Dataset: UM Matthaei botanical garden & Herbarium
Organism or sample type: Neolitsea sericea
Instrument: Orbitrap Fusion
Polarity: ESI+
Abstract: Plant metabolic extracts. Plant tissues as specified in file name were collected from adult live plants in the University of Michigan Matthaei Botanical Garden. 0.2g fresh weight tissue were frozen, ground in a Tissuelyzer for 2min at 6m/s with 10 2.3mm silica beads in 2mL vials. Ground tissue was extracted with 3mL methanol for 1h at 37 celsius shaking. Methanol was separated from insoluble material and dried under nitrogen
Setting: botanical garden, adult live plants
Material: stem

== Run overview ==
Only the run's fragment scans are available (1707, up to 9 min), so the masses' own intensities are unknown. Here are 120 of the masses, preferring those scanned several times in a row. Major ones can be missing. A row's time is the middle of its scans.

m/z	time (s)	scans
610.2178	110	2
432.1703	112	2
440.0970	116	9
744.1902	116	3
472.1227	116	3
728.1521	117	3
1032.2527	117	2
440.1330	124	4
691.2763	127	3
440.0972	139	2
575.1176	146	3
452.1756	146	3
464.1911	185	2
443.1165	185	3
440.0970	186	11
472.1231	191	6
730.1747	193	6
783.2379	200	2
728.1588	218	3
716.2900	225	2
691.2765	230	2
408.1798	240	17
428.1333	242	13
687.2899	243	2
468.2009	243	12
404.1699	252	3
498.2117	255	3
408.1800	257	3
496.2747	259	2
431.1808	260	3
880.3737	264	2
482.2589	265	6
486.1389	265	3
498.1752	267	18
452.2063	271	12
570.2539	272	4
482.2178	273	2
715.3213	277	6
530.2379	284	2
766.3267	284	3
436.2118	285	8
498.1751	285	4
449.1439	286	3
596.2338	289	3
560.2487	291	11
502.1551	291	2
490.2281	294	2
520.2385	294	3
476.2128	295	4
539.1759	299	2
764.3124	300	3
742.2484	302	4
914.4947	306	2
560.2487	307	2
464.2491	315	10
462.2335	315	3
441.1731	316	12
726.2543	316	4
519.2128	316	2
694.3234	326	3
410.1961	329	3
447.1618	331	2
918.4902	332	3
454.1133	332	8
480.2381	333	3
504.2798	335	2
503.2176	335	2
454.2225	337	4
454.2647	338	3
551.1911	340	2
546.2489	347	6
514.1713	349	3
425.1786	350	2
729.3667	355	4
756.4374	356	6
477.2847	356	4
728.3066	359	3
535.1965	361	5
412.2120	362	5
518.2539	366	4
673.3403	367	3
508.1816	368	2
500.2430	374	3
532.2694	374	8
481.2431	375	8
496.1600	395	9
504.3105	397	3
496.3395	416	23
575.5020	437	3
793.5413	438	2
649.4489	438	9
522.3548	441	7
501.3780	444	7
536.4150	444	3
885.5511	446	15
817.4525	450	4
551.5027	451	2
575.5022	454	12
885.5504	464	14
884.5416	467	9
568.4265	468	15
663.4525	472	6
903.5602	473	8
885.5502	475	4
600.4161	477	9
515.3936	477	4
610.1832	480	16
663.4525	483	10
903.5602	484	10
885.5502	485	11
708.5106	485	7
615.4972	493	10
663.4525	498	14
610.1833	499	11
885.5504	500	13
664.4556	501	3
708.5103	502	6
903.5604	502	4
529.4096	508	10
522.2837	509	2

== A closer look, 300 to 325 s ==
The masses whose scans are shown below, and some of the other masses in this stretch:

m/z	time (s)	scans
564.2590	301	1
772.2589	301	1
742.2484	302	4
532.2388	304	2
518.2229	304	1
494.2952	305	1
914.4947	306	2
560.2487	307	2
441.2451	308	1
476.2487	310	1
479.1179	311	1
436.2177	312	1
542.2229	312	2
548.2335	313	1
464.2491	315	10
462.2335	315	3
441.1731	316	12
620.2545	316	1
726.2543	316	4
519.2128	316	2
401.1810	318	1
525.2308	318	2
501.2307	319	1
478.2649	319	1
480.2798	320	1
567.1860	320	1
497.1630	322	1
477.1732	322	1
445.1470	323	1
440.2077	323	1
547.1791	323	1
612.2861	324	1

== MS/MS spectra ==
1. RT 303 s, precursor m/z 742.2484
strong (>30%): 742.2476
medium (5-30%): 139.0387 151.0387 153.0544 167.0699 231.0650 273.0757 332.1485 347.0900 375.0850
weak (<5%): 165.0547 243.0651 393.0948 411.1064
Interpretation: Low-mass fragments fit 153.0544 C8H9O3+, 139.0387 C7H7O3+. Ranked ion formulas (unconfirmed): C40H40NO13+, score 0.50.

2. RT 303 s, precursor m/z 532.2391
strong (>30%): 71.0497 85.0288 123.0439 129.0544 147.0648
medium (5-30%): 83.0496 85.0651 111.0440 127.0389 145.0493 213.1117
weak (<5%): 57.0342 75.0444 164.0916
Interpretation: Fragment formulas: 147.0648 C6H11O4+, 129.0544 C6H9O3+, 85.0288 C4H5O2+, 71.0497 C4H7O+. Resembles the [M+NH4]+ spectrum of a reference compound (COC(=O)c1ccccc1OC1OC(CO)C(O)C(O)C1OC1OC(C)C(O)C(O)C1O, m/z 478.1919); the precursor differs by +C4H6. Formula C24H34O12, [M+NH4]+. Treat the relationship as a lead only.

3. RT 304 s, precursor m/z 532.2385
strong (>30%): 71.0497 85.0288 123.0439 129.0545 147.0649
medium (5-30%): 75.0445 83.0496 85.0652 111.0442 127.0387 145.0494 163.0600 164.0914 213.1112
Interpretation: Fragment formulas: 129.0545 C6H9O3+, 85.0288 C4H5O2+, 71.0497 C4H7O+. Ion C24H38NO12+, likely [M+NH4]+ of C24H34O12; structure open.

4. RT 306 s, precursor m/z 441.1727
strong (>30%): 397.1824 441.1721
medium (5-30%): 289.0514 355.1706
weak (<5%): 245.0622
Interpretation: Assigned product ions: 397.1824 C18H30NaO8+, 245.0622 C8H14NaO7+. Ion C19H30NaO10+, likely [M+Na]+ of C19H30O10; structure open.

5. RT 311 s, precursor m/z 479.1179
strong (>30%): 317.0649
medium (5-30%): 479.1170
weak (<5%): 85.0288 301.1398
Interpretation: Fragments: 317.0649 C16H13O7+, 85.0288 C4H5O2+. Level 2: Isorhamnetin-3-O-glucoside | C22H22O12 | [M+H]+ | COc1cc(-c2oc3cc(O)cc(O)c3c(=O)c2OC2OC(CO)C(O)C(O)C2O)ccc1O Ambiguous: Rhamnetin 3-galactoside (COc1cc(O)c2c(=O)c(OC3OC(CO)C(O)C(O)C3O)c(-c3ccc(O)c(O)c3)oc2c1) fits too. (Phenylpropanoids and polyketides / Flavonoids)

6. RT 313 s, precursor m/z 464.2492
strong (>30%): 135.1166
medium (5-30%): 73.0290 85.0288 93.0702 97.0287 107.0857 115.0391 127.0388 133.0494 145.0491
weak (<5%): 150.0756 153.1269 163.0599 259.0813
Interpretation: [M+NH4]+ of C21H34O10: CC1(C)C2CC=C(COC3OC(COC4OCC(O)(CO)C4O)C(O)C(O)C3O)C1C2, or an isomer much like it. Class: Prenol lipids.
Ranked candidates for C21H34O10 [M+NH4]+:
CC1(C)C2CC=C(COC3OC(COC4OC(CO)C(O)C4O)C(O)C(O)C3O)C1C2: 9%
CC1(C)C2CC=C(COC3OC(COC4OCC(O)(CO)C4O)C(O)C(O)C3O)C1C2: 9%
CC1(C)C2C=C(COC3OC(COC4OCC(O)(CO)C4O)C(O)C(O)C3O)CC1C2: 8%
CC1(C)C2CC=C(COC3OC(COC4OCC(O)C(O)C4O)C(O)C(O)C3O)C1C2: 5%
something else: 69%

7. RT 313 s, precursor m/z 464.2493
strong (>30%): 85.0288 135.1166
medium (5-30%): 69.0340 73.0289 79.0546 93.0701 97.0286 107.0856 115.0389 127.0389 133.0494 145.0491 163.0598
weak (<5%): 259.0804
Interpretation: Fragment formulas: 135.1166 C10H15+, 133.0494 C5H9O4+, 107.0856 C8H11+, 93.0701 C7H9+, 85.0288 C4H5O2+, 73.0289 C3H5O2+. Ion C21H38NO10+, likely [M+NH4]+ of C21H34O10; structure open. Class: Prenol lipids.
Ranked candidates for C21H34O10 [M+NH4]+:
CC1(C)C2CC=C(COC3OC(COC4OCC(O)(CO)C4O)C(O)C(O)C3O)C1C2: 7%
CC1(C)C2CC=C(COC3OC(COC4OC(CO)C(O)C4O)C(O)C(O)C3O)C1C2: 6%
CC1(C)C2C=C(COC3OC(COC4OCC(O)(CO)C4O)C(O)C(O)C3O)CC1C2: 6%
CC1(C)C2CC=C(COC3OC(COC4OCC(O)C(O)C4O)C(O)C(O)C3O)C1C2: 5%
something else: 76%

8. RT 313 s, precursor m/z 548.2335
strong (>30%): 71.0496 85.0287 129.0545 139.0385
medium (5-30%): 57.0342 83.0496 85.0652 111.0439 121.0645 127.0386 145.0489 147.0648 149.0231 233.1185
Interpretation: Fragment formulas: 129.0545 C6H9O3+, 85.0287 C4H5O2+, 71.0496 C4H7O+. Ion C24H38NO13+, likely [M+NH4]+ of C24H34O13; structure open.

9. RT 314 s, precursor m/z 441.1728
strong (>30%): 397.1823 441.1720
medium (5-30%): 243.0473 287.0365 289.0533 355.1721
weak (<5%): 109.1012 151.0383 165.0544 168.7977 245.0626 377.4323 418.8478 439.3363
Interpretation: Fragment formulas: 397.1823 C18H30NaO8+, 355.1721 C16H28NaO7+, 289.0533 C9H14NaO9+, 287.0365 C9H12NaO9+. Ion C19H30NaO10+, likely [M+Na]+ of C19H30O10; structure open.
Ranked candidates for C19H30O10 [M+Na]+:
CC(C)C1=CC(OC2OC(COC(=O)CC(=O)O)C(O)C(O)C2O)C(C)(O)CC1: 17%
C=CC(C)(O)CCC=C(C)COC1OC(COC(=O)CC(=O)O)C(O)C(O)C1O (in silico): 5%
something else: 78%

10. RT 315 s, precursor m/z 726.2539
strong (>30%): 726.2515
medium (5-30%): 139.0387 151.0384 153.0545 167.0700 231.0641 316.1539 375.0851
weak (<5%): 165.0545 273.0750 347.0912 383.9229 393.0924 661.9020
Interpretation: Low-mass fragments fit 153.0545 C8H9O3+, 139.0387 C7H7O3+.

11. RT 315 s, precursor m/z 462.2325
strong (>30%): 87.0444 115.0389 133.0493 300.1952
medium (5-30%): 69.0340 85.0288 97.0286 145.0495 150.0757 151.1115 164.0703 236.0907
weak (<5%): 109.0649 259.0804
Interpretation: Assigned product ions: 300.1952 C19H26NO2+, 133.0493 C5H9O4+, 115.0389 C5H7O3+, 87.0444 C4H7O2+. The ion is C21H36NO10+.

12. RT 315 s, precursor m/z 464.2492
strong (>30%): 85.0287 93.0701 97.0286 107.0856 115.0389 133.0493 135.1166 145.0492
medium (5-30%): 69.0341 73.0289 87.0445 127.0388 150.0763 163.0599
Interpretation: Assigned product ions: 135.1166 C10H15+, 115.0389 C5H7O3+, 85.0287 C4H5O2+. Ion C21H38NO10+, likely [M+NH4]+ of C21H34O10; structure open. Class: Prenol lipids.
Ranked candidates for C21H34O10 [M+NH4]+:
CC1(C)C2CC=C(COC3OC(COC4OCC(O)(CO)C4O)C(O)C(O)C3O)C1C2: 7%
CC1(C)C2CC=C(COC3OC(COC4OC(CO)C(O)C4O)C(O)C(O)C3O)C1C2: 6%
CC1(C)C2C=C(COC3OC(COC4OCC(O)(CO)C4O)C(O)C(O)C3O)CC1C2: 6%
CC1(C)C2CC=C(COC3OC(COC4OCC(O)C(O)C4O)C(O)C(O)C3O)C1C2: 5%
something else: 76%

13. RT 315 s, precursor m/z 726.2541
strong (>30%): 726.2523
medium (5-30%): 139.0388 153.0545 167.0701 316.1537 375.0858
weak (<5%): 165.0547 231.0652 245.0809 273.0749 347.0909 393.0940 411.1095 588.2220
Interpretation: Low-mass fragments fit 153.0545 C8H9O3+, 139.0388 C7H7O3+.

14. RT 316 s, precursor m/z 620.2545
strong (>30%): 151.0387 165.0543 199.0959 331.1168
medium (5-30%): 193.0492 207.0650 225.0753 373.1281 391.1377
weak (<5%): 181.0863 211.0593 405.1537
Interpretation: Fragments: 331.1168 C18H19O6+, 199.0959 C10H15O4+, 165.0543 C9H9O3+, 151.0387 C8H7O3+. Ion C27H42NO15+, likely [M+NH4]+ of C27H38O15; structure open. Class: Prenol lipids.
Ranked candidates for C27H38O15 [M+NH4]+:
CC=C1C(OC2OC(CO)C(O)C(O)C2O)OC=C(C(=O)OC)C1CC(=O)OCC(C(=O)O)C1CCC(C)C1C(=O)O: 38%
something else: 62%

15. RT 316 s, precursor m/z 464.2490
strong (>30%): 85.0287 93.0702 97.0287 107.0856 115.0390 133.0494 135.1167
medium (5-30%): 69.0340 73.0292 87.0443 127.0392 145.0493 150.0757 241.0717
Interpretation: Fragment formulas: 135.1167 C10H15+, 133.0494 C5H9O4+, 115.0390 C5H7O3+, 107.0856 C8H11+. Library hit: C1(O)C(O)C(COC2OCC(O)(CO)C2O)OC(OCC2=CCC3CC2C3(C)C)C1O; C21H34O10; [M+NH4]+. The isomer [(1S,5R)-6,6-Dimethylbicyclo[3.1.1]hept-2-en-2-yl]methyl 6-O-alpha-L-arabinopyranosyl-beta-D-glucopyranoside (CC1(C)C2CC=C(COC3OC(COC4OCC(O)C(O)C4O)C(O)C(O)C3O)C1C2) fits about as well. Compound class: Prenol lipids.

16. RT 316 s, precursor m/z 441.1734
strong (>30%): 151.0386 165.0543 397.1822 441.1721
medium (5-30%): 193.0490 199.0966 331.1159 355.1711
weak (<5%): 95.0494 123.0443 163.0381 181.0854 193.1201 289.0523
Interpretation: Ion C19H30NaO10+, likely [M+Na]+ of C19H30O10; structure open. A better scan would help confirm this.
Ranked candidates for C19H30O10 [M+Na]+:
CC(C)C1=CC(OC2OC(COC(=O)CC(=O)O)C(O)C(O)C2O)C(C)(O)CC1: 15%
C=CC(C)(O)CCC=C(C)COC1OC(COC(=O)CC(=O)O)C(O)C(O)C1O (in silico): 4%
something else: 81%

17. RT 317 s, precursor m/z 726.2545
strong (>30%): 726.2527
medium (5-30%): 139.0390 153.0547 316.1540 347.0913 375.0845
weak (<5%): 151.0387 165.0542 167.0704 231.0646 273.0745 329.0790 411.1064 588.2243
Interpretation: Low-mass fragments fit 167.0704 C9H11O3+, 153.0547 C8H9O3+, 139.0390 C7H7O3+.

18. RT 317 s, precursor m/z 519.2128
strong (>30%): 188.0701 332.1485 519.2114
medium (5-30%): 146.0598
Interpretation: Ranked ion formulas (unconfirmed): C29H31N2O7+, score 0.11.

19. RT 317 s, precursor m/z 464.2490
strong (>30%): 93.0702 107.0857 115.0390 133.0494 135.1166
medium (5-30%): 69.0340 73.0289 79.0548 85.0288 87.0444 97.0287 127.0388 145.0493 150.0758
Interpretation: Fragment formulas: 135.1166 C10H15+, 107.0857 C8H11+. C21H34O10, [M+NH4]+: CC1(C)C2CC=C(COC3OC(COC4OCC(O)(CO)C4O)C(O)C(O)C3O)C1C2 or an isomer (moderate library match). The spectrum does not separate it from [(1S,5R)-6,6-Dimethylbicyclo[3.1.1]hept-2-en-2-yl]methyl 6-O-alpha-L-arabinopyranosyl-beta-D-glucopyranoside (CC1(C)C2CC=C(COC3OC(COC4OCC(O)C(O)C4O)C(O)C(O)C3O)C1C2). Compound class: Lipids and lipid-like molecules / Prenol lipids.

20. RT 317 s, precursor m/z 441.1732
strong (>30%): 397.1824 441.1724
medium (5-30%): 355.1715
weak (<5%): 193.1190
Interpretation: Fragment formulas: 397.1824 C18H30NaO8+, 355.1715 C16H28NaO7+, 193.1190 C10H18NaO2+. Ion C19H30NaO10+, likely [M+Na]+ of C19H30O10; structure open.

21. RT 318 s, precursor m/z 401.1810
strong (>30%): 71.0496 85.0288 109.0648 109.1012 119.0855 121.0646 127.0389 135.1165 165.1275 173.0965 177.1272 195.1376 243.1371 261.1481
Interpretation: Tentative composition C19H29O9+. Another ion of the same compound would help confirm this.

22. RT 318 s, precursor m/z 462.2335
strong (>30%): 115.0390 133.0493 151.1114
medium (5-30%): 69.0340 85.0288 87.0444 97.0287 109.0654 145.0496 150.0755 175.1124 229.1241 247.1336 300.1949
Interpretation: Fragments: 151.1114 C10H15O+, 150.0755 C5H12NO4+, 133.0493 C5H9O4+, 115.0390 C5H7O3+, 97.0287 C5H5O2+, 87.0444 C4H7O2+. Ion C21H36NO10+, likely [M+NH4]+ of C21H32O10; structure open.
Ranked candidates for C21H32O10 [M+NH4]+:
Cc1ccc(C(C)C)c(OC2OC(COC3OCC(O)(CO)C3O)C(O)C(O)C2O)c1: 24%
Cc1ccc(C(C)C)cc1OC1OC(COC2OCC(O)(CO)C2O)C(O)C(O)C1O (in silico): 6%
something else: 70%

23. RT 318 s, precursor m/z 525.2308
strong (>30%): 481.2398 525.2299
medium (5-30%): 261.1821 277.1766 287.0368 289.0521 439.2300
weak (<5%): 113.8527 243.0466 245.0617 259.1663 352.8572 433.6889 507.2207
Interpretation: Peaks explained: 481.2398 C23H38NaO9+, 277.1766 C15H26NaO3+. Ion C24H38NaO11+, likely [M+Na]+ of C24H38O11; structure open.

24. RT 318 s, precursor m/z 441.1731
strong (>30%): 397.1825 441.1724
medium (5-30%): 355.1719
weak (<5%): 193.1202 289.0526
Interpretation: Peaks explained: 397.1825 C18H30NaO8+, 355.1719 C16H28NaO7+, 289.0526 C9H14NaO9+. Ion C19H30NaO10+, likely [M+Na]+ of C19H30O10; structure open.

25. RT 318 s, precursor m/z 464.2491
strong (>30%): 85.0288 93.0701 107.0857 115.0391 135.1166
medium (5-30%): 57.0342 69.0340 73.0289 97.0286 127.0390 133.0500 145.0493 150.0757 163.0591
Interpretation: Fragments: 135.1166 C10H15+, 115.0391 C5H7O3+, 107.0857 C8H11+, 93.0701 C7H9+, 85.0288 C4H5O2+, 73.0289 C3H5O2+. Ion C21H38NO10+, likely [M+NH4]+ of C21H34O10; structure open. Class: Prenol lipids.
Ranked candidates for C21H34O10 [M+NH4]+:
CC1(C)C2CC=C(COC3OC(COC4OCC(O)(CO)C4O)C(O)C(O)C3O)C1C2: 7%
CC1(C)C2CC=C(COC3OC(COC4OC(CO)C(O)C4O)C(O)C(O)C3O)C1C2: 6%
CC1(C)C2C=C(COC3OC(COC4OCC(O)(CO)C4O)C(O)C(O)C3O)CC1C2: 6%
CC1(C)C2CC=C(COC3OC(COC4OCC(O)C(O)C4O)C(O)C(O)C3O)C1C2: 5%
something else: 76%

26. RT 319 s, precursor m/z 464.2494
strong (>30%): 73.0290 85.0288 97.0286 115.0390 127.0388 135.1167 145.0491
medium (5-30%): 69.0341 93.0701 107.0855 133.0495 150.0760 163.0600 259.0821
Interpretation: Assigned ions: 135.1167 C10H15+, 115.0390 C5H7O3+, 85.0288 C4H5O2+. Ion C21H38NO10+, likely [M+NH4]+ of C21H34O10; structure open. Class: Prenol lipids.
Ranked candidates for C21H34O10 [M+NH4]+:
CC1(C)C2CC=C(COC3OC(COC4OCC(O)(CO)C4O)C(O)C(O)C3O)C1C2: 7%
CC1(C)C2CC=C(COC3OC(COC4OC(CO)C(O)C4O)C(O)C(O)C3O)C1C2: 6%
CC1(C)C2C=C(COC3OC(COC4OCC(O)(CO)C4O)C(O)C(O)C3O)CC1C2: 6%
CC1(C)C2CC=C(COC3OC(COC4OCC(O)C(O)C4O)C(O)C(O)C3O)C1C2: 5%
something else: 76%

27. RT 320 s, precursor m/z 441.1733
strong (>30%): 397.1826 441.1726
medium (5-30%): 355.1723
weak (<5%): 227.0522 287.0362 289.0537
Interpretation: Peaks explained: 397.1826 C18H30NaO8+, 355.1723 C16H28NaO7+. Ion C19H30NaO10+, likely [M+Na]+ of C19H30O10; structure open.

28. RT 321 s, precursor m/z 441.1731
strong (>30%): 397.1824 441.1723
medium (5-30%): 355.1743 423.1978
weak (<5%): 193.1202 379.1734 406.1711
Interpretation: Assigned product ions: 397.1824 C18H30NaO8+, 355.1743 C18H27O7+. Ion C19H30NaO10+, likely [M+Na]+ of C19H30O10; structure open.

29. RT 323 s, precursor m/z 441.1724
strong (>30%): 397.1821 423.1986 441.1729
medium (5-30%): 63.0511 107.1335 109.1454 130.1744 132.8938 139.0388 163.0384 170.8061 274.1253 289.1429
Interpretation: Mass differences fit CO2 to 397.1821. The ion is C19H30NaO10+. A better scan would help confirm this.

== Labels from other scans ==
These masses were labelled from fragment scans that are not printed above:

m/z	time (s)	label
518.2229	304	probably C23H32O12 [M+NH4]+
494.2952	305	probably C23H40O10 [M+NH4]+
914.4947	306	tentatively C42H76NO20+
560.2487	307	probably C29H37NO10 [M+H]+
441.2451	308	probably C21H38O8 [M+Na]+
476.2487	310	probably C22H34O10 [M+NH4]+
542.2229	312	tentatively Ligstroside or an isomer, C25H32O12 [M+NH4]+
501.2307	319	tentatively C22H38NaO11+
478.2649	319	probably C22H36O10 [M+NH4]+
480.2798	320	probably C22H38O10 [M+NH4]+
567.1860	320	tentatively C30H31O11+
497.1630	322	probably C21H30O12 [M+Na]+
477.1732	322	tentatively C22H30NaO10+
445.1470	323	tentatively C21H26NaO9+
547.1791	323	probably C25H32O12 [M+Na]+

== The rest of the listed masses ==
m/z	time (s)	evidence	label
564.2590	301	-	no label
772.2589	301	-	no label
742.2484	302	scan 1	no label
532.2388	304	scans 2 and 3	probably C24H34O12 [M+NH4]+
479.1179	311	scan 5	putatively Isorhamnetin-3-O-glucoside or an isomer, C22H22O12 [M+H]+
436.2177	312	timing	probably [M+NH4]+ of the molecule that gives 441.1731 (C19H30O10)
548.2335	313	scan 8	probably C24H34O13 [M+NH4]+
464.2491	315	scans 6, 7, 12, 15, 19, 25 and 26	CC1(C)C2CC=C(COC3OC(COC4OCC(O)(CO)C4O)C(O)C(O)C3O)C1C2 or an isomer, C21H34O10 [M+NH4]+
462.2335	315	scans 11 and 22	probably C21H32O10 [M+NH4]+
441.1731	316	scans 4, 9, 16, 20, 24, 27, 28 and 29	probably C19H30O10 [M+Na]+
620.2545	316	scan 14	probably C27H38O15 [M+NH4]+
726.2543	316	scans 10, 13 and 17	no label
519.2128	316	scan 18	no label
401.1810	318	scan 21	tentatively C19H29O9+
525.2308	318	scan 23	probably C24H38O11 [M+Na]+
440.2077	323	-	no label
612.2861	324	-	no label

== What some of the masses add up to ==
- At 316 s, 2 masses probably come from one molecule, C19H30O10: 441.1731 [M+Na]+ and 436.2177 [M+NH4]+.